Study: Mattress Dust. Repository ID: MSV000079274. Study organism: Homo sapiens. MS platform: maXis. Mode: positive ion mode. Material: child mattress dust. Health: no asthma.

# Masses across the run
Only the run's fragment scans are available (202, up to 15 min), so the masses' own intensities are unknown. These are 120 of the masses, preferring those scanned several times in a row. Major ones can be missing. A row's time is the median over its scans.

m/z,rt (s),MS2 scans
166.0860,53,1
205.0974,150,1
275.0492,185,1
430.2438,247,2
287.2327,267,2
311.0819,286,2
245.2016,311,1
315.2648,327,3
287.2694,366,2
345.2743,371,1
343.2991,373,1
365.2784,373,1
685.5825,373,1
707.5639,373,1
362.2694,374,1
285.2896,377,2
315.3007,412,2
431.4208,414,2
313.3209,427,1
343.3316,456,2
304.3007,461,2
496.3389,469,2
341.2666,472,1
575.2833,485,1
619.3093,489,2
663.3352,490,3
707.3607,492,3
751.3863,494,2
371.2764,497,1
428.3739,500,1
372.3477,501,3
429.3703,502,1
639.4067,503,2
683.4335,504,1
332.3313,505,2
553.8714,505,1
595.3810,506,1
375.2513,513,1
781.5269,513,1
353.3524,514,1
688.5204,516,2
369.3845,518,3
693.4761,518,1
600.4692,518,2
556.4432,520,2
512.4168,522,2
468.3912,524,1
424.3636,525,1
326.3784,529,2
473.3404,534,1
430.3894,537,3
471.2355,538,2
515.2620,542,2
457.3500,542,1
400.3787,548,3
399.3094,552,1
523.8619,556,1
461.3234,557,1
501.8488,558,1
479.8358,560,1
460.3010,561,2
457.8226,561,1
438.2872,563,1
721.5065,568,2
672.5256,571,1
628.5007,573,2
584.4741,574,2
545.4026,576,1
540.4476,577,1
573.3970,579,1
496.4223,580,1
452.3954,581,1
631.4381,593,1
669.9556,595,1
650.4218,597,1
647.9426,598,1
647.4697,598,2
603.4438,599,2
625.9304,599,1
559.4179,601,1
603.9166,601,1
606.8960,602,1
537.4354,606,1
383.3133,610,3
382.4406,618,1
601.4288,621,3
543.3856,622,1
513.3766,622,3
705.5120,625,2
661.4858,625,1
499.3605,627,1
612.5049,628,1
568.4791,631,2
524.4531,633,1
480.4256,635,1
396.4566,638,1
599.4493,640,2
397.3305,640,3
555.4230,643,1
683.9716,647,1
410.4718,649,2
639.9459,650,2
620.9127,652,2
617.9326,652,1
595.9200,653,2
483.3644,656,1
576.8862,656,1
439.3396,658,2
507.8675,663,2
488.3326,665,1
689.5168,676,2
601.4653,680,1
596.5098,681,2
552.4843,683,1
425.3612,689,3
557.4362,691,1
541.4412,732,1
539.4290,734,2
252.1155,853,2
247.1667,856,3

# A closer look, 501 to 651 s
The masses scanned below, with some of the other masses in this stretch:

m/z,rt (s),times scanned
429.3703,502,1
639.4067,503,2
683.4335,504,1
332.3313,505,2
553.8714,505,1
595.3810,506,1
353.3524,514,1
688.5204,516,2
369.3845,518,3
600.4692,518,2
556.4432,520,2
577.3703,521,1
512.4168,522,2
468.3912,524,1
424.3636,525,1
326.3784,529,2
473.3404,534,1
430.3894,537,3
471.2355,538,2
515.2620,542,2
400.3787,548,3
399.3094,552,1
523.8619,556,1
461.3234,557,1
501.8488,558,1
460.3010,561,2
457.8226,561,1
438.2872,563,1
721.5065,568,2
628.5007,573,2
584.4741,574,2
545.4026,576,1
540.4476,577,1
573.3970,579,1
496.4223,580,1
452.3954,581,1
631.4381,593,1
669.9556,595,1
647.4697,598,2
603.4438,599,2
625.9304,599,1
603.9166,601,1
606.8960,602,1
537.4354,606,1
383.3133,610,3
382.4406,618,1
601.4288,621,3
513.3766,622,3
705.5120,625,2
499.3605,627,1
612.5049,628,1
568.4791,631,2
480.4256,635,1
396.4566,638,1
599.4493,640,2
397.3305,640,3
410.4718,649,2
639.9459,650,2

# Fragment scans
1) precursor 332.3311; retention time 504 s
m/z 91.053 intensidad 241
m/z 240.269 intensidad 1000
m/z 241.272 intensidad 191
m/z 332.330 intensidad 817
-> Benzyl-dimethyl-tetradecylammonium, CCCCCCCCCCCCCC[N+](C)(C)Cc1ccccc1 or a close isomer (C23H42N, [M]+). Estimated probability 0.97.
Fragment ions: 332.330 C23H42N+ (precursor); 240.269 C16H34N+ loss of C7H8; 91.053 C7H7+

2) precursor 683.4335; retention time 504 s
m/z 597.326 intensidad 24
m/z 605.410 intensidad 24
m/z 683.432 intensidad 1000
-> Tentatively Dereplicator Identification - 26-deoxylaidlomycin, CCC(=O)OC(C(C)C(=O)O)C(C)C1OC2(CCC(C)(C3CCC(C)(C4OC(C5OC(C)(O)C(C)CC5C)CC4C)O3)O2)CC(O)C1C (C37H62O11, [M+H]+). This scan alone may not settle the call. Estimated probability 0.60.
Structure candidates for C37H62O11 [M+H]+, most likely first: Dereplicator Identification - 26-deoxylaidlomycin, CCC(=O)OC(C(C)C(=O)O)C(C)C1OC2(CCC(C)(C3CCC(C)(C4OC(C5OC(C)(O)C(C)CC5C)CC4C)O3)O2)CC(O)C1C (60%); CCC(=O)OC(C(C)C(=O)O)C(C)C1OC2(CCC1C)CCC(C)(C1CCC(C)(C3OC(C4OC(O)(CO)C(C)CC4C)CC3C)O1)O2 (in silico) (3%); something else (37%)
Fragment ions: 683.432 C37H63O11+ (precursor); 605.410 C35H57O8+ loss of C2H6O3; 597.326 C31H49O11+ loss of C6H14

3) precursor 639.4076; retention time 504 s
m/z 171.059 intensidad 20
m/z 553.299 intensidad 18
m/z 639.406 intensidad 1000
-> Tentative composition C33H60NaO10+. This scan alone may not settle the call.

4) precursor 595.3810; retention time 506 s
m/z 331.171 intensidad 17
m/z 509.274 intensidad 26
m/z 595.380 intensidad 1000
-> Tentative composition C33H55O9+. This scan alone may not settle the call. Estimated probability 0.82.
Fragment ions: 595.380 C33H55O9+ (precursor); 509.274 C27H41O9+ loss of C6H14; 331.171 C16H27O7+

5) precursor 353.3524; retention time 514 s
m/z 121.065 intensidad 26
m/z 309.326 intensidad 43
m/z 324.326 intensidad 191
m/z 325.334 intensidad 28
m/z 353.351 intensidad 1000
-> C22H45N2O+; most likely C22H44N2O as [M+H]+. No structure assigned. Estimated probability 0.77.
Structure candidates, most likely first: 2-(2-heptadecyl-4,5-dihydroimidazol-1-yl)ethanol, CCCCCCCCCCCCCCCCCC1=NCCN1CCO as [M+H]+ (43%); CCCCCCCCCCCCCCCC1=NCC[N+]1(CC)CCO as [M]+ (4%); something else (53%)
Fragment ions: 353.351 C22H45N2O+ (precursor); 324.326 C21H42NO+ loss of CH3N; 309.326 C20H41N2+ loss of C2H4O; 121.065 C8H9O+

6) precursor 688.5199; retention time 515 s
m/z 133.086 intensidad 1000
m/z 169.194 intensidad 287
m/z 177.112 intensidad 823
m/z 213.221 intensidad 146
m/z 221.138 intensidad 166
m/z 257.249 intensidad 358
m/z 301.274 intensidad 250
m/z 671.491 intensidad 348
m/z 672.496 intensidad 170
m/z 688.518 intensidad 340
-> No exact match. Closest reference: Polidocanol, CCCCCCCCCCCCOCCOCCOCCOCCOCCOCCOCCOCCOCCO ([M+NH4]+ 600.4681), shifted by +88.0524 (+C4H8O2). Formula C34H70O12, [M+NH4]+. The formula is firmer than the structure.
Fragment ions: 688.518 C34H74NO12+ (precursor); 671.491 C34H71O12+ loss of NH3; 301.274 C18H37O3+; 257.249 C16H33O2+; 221.138 C10H21O5+; 213.221 C14H29O+; 169.194 C12H25+; 133.086 C6H13O3+

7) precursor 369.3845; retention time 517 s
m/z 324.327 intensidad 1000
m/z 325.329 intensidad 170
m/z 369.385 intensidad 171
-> [M+H]+ of C23H48N2O; probably Stearamidopropyl dimethylamine, CCCCCCCCCCCCCCCCCC(=O)NCCCN(C)C or a near isomer. Estimated probability 0.80. Likely class: Fatty Acyls.
Fragment ions: 369.385 C23H49N2O+ (precursor); 324.327 C21H42NO+ loss of C2H7N

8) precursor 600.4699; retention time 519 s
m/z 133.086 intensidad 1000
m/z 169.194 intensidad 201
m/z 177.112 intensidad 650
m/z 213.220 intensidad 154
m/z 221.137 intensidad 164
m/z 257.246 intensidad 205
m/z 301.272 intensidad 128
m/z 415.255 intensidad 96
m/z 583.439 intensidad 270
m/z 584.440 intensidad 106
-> Tentatively Polidocanol, CCCCCCCCCCCCOCCOCCOCCOCCOCCOCCOCCOCCOCCO or a related isomer (C30H62O10, [M+NH4]+). Estimated probability 0.58. Likely class: Organooxygen compounds.
Fragment ions: 583.439 C30H63O10+ loss of NH3; 415.255 C18H39O10+; 301.272 C18H37O3+; 257.246 C16H33O2+; 221.137 C10H21O5+; 213.220 C14H29O+; 169.194 C12H25+; 133.086 C6H13O3+

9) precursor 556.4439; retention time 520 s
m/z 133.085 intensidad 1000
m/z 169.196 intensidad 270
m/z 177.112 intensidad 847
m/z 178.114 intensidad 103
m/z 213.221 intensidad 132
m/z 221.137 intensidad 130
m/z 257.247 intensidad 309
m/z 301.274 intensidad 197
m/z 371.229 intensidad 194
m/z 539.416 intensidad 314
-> Tentatively Octaethylene glycol monododecyl ether, CCCCCCCCCCCCOCCOCCOCCOCCOCCOCCOCCOCCO or a related isomer (C28H58O9, [M+NH4]+). Estimated probability 0.60. Likely class: Organooxygen compounds.
Fragment ions: 539.416 C28H59O9+ loss of NH3; 371.229 C16H35O9+; 301.274 C18H37O3+; 257.247 C16H33O2+; 221.137 C10H21O5+; 213.221 C14H29O+; 169.196 C12H25+; 133.085 C6H13O3+

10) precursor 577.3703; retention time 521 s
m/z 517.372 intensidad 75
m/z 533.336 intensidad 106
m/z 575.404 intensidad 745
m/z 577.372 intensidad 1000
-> Comes out with scan 9, and together they fit one molecule, C28H58O9, as [M+NH4]+ there and [M+K]+ here. So this ion is probably C28H58KO9+.

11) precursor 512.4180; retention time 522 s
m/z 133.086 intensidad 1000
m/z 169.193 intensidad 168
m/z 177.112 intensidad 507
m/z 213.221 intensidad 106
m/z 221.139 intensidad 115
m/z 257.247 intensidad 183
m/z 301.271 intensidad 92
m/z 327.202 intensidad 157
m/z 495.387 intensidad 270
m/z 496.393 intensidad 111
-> Tentatively Dodecylheptaglycol, CCCCCCCCCCCCOCCOCCOCCOCCOCCOCCOCCO or a related isomer (C26H54O8, [M+NH4]+). Estimated probability 0.64. Likely class: Organooxygen compounds.
Fragment ions: 495.387 C26H55O8+ loss of NH3; 327.202 C14H31O8+; 257.247 C16H33O2+; 221.139 C10H21O5+; 213.221 C14H29O+; 169.193 C12H25+; 133.086 C6H13O3+

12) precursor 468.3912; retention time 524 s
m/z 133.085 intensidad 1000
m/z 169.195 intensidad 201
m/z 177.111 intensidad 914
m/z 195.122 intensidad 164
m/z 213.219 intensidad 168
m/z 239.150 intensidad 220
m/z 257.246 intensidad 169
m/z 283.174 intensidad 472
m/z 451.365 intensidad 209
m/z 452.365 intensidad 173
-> Tentatively Hexaethylene glycol monododecyl ether, CCCCCCCCCCCCOCCOCCOCCOCCOCCOCCO or a related isomer (C24H50O7, [M+NH4]+). Estimated probability 0.53. Likely class: Organooxygen compounds.
Fragment ions: 451.365 C24H51O7+ loss of NH3; 283.174 C12H27O7+; 257.246 C16H33O2+; 239.150 C10H23O6+; 213.219 C14H29O+; 195.122 C8H19O5+; 169.195 C12H25+

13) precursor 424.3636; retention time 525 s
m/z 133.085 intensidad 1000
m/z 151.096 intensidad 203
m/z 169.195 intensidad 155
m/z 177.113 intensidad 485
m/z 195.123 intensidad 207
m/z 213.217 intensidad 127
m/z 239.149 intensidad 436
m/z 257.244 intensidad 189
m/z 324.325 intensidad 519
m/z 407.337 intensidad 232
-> The ion is C22H50NO6+. Estimated probability 1.00. Likely class: Organooxygen compounds.
Fragment ions: 407.337 C22H47O6+ loss of NH3; 324.325 C21H42NO+; 239.149 C10H23O6+; 195.123 C8H19O5+; 169.195 C12H25+; 151.096 C6H15O4+

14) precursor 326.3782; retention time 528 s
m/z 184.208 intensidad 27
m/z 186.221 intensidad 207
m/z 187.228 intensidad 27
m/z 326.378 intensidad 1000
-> Didecyl-dimethylammonium, CCCCCCCCCC[N+](C)(C)CCCCCCCCCC or a close isomer (C22H48N, [M]+). Estimated probability 0.96. Likely class: Organonitrogen compounds.
Fragment ions: 326.378 C22H48N+ (precursor); 186.221 C12H28N+; 184.208 C12H26N+

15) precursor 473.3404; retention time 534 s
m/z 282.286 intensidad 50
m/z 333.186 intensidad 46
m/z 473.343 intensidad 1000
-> Tentative composition C24H50NaO7+. Another ion of the same compound would help confirm this.

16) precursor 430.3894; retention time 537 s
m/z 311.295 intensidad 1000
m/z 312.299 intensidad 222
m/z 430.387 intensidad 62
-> Tentatively bis(2-hydroxyethyl)-methyl-(2-octadecanoyloxyethyl)azanium, CCCCCCCCCCCCCCCCCC(=O)OCC[N+](C)(CCO)CCO or a related isomer (C25H52NO4, [M]+). Estimated probability 0.62.
Fragment ions: 430.387 C25H52NO4+ (precursor); 311.295 C20H39O2+

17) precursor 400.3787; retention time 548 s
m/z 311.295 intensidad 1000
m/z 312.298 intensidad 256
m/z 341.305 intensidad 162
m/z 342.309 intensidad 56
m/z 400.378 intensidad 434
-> C24H50NO3+; most likely C24H50NO3 as [M]+. No structure assigned. Estimated probability 0.81.
Fragment ions: 400.378 C24H50NO3+ (precursor); 341.305 C21H41O3+ loss of C3H9N; 311.295 C20H39O2+ loss of C4H11NO

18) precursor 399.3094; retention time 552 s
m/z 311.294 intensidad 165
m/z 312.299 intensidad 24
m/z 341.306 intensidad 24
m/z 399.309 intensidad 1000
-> Tentatively 2-[2-[2-(2-tridecan-7-yloxyethoxy)ethoxy]ethoxy]ethanol, CCCCCCC(CCCCCC)OCCOCCOCCOCCO or a related isomer (C21H44O5, [M+Na]+). Estimated probability 0.51. Likely class: Organooxygen compounds. Another ion of the same compound would help confirm this.
Fragment ions: 399.309 C21H44NaO5+ (precursor); 341.306 C21H41O3+; 311.294 C20H39O2+

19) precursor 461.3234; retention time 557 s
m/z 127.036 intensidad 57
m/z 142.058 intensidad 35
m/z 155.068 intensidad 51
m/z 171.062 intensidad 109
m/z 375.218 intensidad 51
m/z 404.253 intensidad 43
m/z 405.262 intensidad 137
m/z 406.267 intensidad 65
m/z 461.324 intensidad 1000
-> C26H46NaO5+; most likely C26H46O5 as [M+Na]+. No structure assigned. Estimated probability 0.82. Likely class: Benzene and substituted derivatives. This scan alone may not settle the call.
Fragment ions: 461.324 C26H46NaO5+ (precursor); 405.262 C22H38NaO5+ loss of C4H8; 375.218 C20H32NaO5+ loss of C6H14; 171.062 C6H12NaO4+; 155.068 C6H12NaO3+; 127.036 C4H8NaO3+

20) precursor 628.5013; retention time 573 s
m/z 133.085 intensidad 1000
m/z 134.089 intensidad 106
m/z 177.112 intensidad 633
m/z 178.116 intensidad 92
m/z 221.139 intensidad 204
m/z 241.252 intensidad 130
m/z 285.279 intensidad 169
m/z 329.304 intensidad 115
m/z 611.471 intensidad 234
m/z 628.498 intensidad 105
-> C32H70NO10+; most likely C32H66O10 as [M+NH4]+. No structure assigned. Estimated probability 0.99. Likely class: Organooxygen compounds.
Structure candidates for C32H66O10 [M+NH4]+, most likely first: CCCCCCCCCCCCCCOCCOCCOCCOCCOCCOCCOCCOCCOCCO (49%); something else (51%)
Fragment ions: 628.498 C32H70NO10+ (precursor); 611.471 C32H67O10+ loss of NH3; 329.304 C20H41O3+; 285.279 C18H37O2+; 241.252 C16H33O+; 221.139 C10H21O5+; 133.085 C6H13O3+

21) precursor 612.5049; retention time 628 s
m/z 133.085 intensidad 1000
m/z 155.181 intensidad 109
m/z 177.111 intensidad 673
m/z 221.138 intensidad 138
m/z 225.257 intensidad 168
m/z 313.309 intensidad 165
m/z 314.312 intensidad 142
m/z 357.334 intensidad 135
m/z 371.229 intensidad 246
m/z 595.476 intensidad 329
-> C32H70NO9+; most likely C32H66O9 as [M+NH4]+. No structure assigned. Estimated probability 0.98. Likely class: Organooxygen compounds.
Structure candidates for C32H66O9 [M+NH4]+, most likely first: CCCCCCCCCCCCCCCCOCCOCCOCCOCCOCCOCCOCCOCCO (48%); something else (52%)
Fragment ions: 595.476 C32H67O9+ loss of NH3; 371.229 C16H35O9+; 313.309 C20H41O2+; 225.257 C16H33+; 155.181 C11H23+

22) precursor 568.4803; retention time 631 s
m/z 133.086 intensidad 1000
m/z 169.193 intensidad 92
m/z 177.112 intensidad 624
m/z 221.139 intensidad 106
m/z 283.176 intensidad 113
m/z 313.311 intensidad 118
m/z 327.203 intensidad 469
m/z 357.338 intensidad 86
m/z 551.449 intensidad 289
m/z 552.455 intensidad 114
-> C30H66NO8+; most likely C30H62O8 as [M+NH4]+. No structure assigned. Estimated probability 0.98. Likely class: Organooxygen compounds.
Structure candidates for C30H62O8 [M+NH4]+, most likely first: CCCCCCCCCCCCCCCCOCCOCCOCCOCCOCCOCCOCCO (48%); something else (52%)
Fragment ions: 551.449 C30H63O8+ loss of NH3; 327.203 C14H31O8+; 283.176 C12H27O7+; 169.193 C12H25+

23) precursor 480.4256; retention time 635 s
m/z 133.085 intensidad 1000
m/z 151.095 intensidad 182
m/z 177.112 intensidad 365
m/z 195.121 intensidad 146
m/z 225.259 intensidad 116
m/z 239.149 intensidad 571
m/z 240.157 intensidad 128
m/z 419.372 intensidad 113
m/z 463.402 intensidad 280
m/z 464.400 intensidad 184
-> C26H58NO6+; most likely C26H54O6 as [M+NH4]+. No structure assigned. Estimated probability 0.94. Likely class: Organooxygen compounds.
Structure candidates for C26H54O6 [M+NH4]+, most likely first: 2-[2-[2-[2-(2-hexadecoxyethoxy)ethoxy]ethoxy]ethoxy]ethanol, CCCCCCCCCCCCCCCCOCCOCCOCCOCCOCCO (52%); something else (48%)
Fragment ions: 463.402 C26H55O6+ loss of NH3; 419.372 C24H51O5+ loss of C2H7NO; 239.149 C10H23O6+; 225.259 C16H33+; 195.121 C8H19O5+; 151.095 C6H15O4+

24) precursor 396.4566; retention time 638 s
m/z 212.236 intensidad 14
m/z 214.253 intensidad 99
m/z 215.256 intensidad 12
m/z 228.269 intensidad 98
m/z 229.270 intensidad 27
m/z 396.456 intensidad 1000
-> C27H58N+; most likely C27H58N as [M]+. No structure assigned. Estimated probability 0.96.
Structure candidates for C27H58N [M]+, most likely first: dodecyl-dimethyl-tridecylazanium, CCCCCCCCCCCCC[N+](C)(C)CCCCCCCCCCCC (47%); something else (53%)
Fragment ions: 396.456 C27H58N+ (precursor); 228.269 C15H34N+; 214.253 C14H32N+; 212.236 C14H30N+

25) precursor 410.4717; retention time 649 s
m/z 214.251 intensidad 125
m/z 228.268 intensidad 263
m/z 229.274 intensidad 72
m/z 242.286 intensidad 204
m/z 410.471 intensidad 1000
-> The ion is C28H60N+. Estimated probability 0.99. Likely class: Organonitrogen compounds.
Structure candidates for C28H60N [M]+, most likely first: dodecyl-dimethyl-tetradecylazanium, CCCCCCCCCCCCCC[N+](C)(C)CCCCCCCCCCCC (7%); dimethyl-di(tridecyl)azanium, CCCCCCCCCCCCC[N+](C)(C)CCCCCCCCCCCCC (6%); something else (87%)
Fragment ions: 410.471 C28H60N+ (precursor); 242.286 C16H36N+; 228.268 C15H34N+; 214.251 C14H32N+

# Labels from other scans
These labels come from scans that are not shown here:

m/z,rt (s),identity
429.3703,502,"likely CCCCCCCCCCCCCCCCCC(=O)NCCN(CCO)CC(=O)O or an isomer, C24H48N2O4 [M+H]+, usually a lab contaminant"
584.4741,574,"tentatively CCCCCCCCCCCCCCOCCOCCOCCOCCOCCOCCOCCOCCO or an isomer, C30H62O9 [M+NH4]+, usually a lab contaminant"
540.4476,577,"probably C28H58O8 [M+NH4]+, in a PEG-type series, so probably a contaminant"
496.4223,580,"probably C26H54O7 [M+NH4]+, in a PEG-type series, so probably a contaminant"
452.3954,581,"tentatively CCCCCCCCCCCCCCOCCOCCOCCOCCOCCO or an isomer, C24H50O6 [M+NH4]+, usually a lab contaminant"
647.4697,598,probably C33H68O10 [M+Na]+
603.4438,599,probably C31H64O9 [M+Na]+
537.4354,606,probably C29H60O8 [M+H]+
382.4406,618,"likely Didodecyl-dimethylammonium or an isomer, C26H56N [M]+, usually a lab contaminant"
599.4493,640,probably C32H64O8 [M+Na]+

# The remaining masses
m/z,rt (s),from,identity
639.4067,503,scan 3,tentatively C33H60NaO10+
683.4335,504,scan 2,"tentatively Dereplicator Identification - 26-deoxylaidlomycin, C37H62O11 [M+H]+"
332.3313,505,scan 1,"Benzyl-dimethyl-tetradecylammonium or an isomer, C23H42N [M]+, usually a lab contaminant"
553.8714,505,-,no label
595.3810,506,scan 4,tentatively C33H55O9+
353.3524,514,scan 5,probably C22H44N2O [M+H]+
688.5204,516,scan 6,probably C34H70O12 [M+NH4]+
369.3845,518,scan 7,"likely Stearamidopropyl dimethylamine or an isomer, C23H48N2O [M+H]+, usually a lab contaminant"
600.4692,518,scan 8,"tentatively Polidocanol or an isomer, C30H62O10 [M+NH4]+, usually a lab contaminant"
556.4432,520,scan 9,"tentatively Octaethylene glycol monododecyl ether or an isomer, C28H58O9 [M+NH4]+, usually a lab contaminant"
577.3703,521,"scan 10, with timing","probably [M+K]+ of the molecule that gives 556.4432 (tentatively Octaethylene glycol monododecyl ether or an isomer), usually a lab contaminant"
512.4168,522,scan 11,"tentatively Dodecylheptaglycol or an isomer, C26H54O8 [M+NH4]+, usually a lab contaminant"
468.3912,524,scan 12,"tentatively Hexaethylene glycol monododecyl ether or an isomer, C24H50O7 [M+NH4]+, usually a lab contaminant"
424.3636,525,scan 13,"C22H50NO6+, in a PEG-type series, so probably a contaminant"
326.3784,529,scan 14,"Didecyl-dimethylammonium or an isomer, C22H48N [M]+, usually a lab contaminant"
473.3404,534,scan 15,tentatively C24H50NaO7+
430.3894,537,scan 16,"tentatively bis(2-hydroxyethyl)-methyl-(2-octadecanoyloxyethyl)azanium or an isomer, C25H52NO4 [M]+, usually a lab contaminant"
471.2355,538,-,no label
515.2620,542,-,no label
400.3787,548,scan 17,probably C24H50NO3 [M]+
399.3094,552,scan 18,"tentatively 2-[2-[2-(2-tridecan-7-yloxyethoxy)ethoxy]ethoxy]ethanol or an isomer, C21H44O5 [M+Na]+, usually a lab contaminant"
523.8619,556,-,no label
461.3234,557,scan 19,probably C26H46O5 [M+Na]+
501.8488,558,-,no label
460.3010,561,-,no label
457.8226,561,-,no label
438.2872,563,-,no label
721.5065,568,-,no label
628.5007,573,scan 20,"probably C32H66O10 [M+NH4]+, in a PEG-type series, so probably a contaminant"
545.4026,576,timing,"probably [M+Na]+ of the molecule that gives 540.4476 (C28H58O8), in a PEG-type series, so probably a contaminant"
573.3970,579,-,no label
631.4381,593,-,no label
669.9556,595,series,"likely an ethoxylated polymer, one of a series with steps of C2H4O"
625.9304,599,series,"likely an ethoxylated polymer, one of a series with steps of C2H4O"
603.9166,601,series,"likely an ethoxylated polymer, one of a series with steps of C2H4O"
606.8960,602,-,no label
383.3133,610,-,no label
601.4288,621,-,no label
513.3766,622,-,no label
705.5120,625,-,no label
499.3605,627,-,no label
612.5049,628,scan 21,probably C32H66O9 [M+NH4]+
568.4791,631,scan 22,probably C30H62O8 [M+NH4]+
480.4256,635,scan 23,probably C26H54O6 [M+NH4]+
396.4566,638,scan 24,probably C27H58N [M]+
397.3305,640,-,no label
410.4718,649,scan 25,C28H60N+
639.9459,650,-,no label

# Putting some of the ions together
- At 520 s, 2 masses probably come from one molecule, tentatively Octaethylene glycol monododecyl ether or an isomer (C28H58O9), usually a lab contaminant: 556.4432 [M+NH4]+ and 577.3703 [M+K]+.
- At 577 s, 2 masses probably come from one molecule, C28H58O8, in a PEG-type series, so probably a contaminant: 540.4476 [M+NH4]+ and 545.4026 [M+Na]+.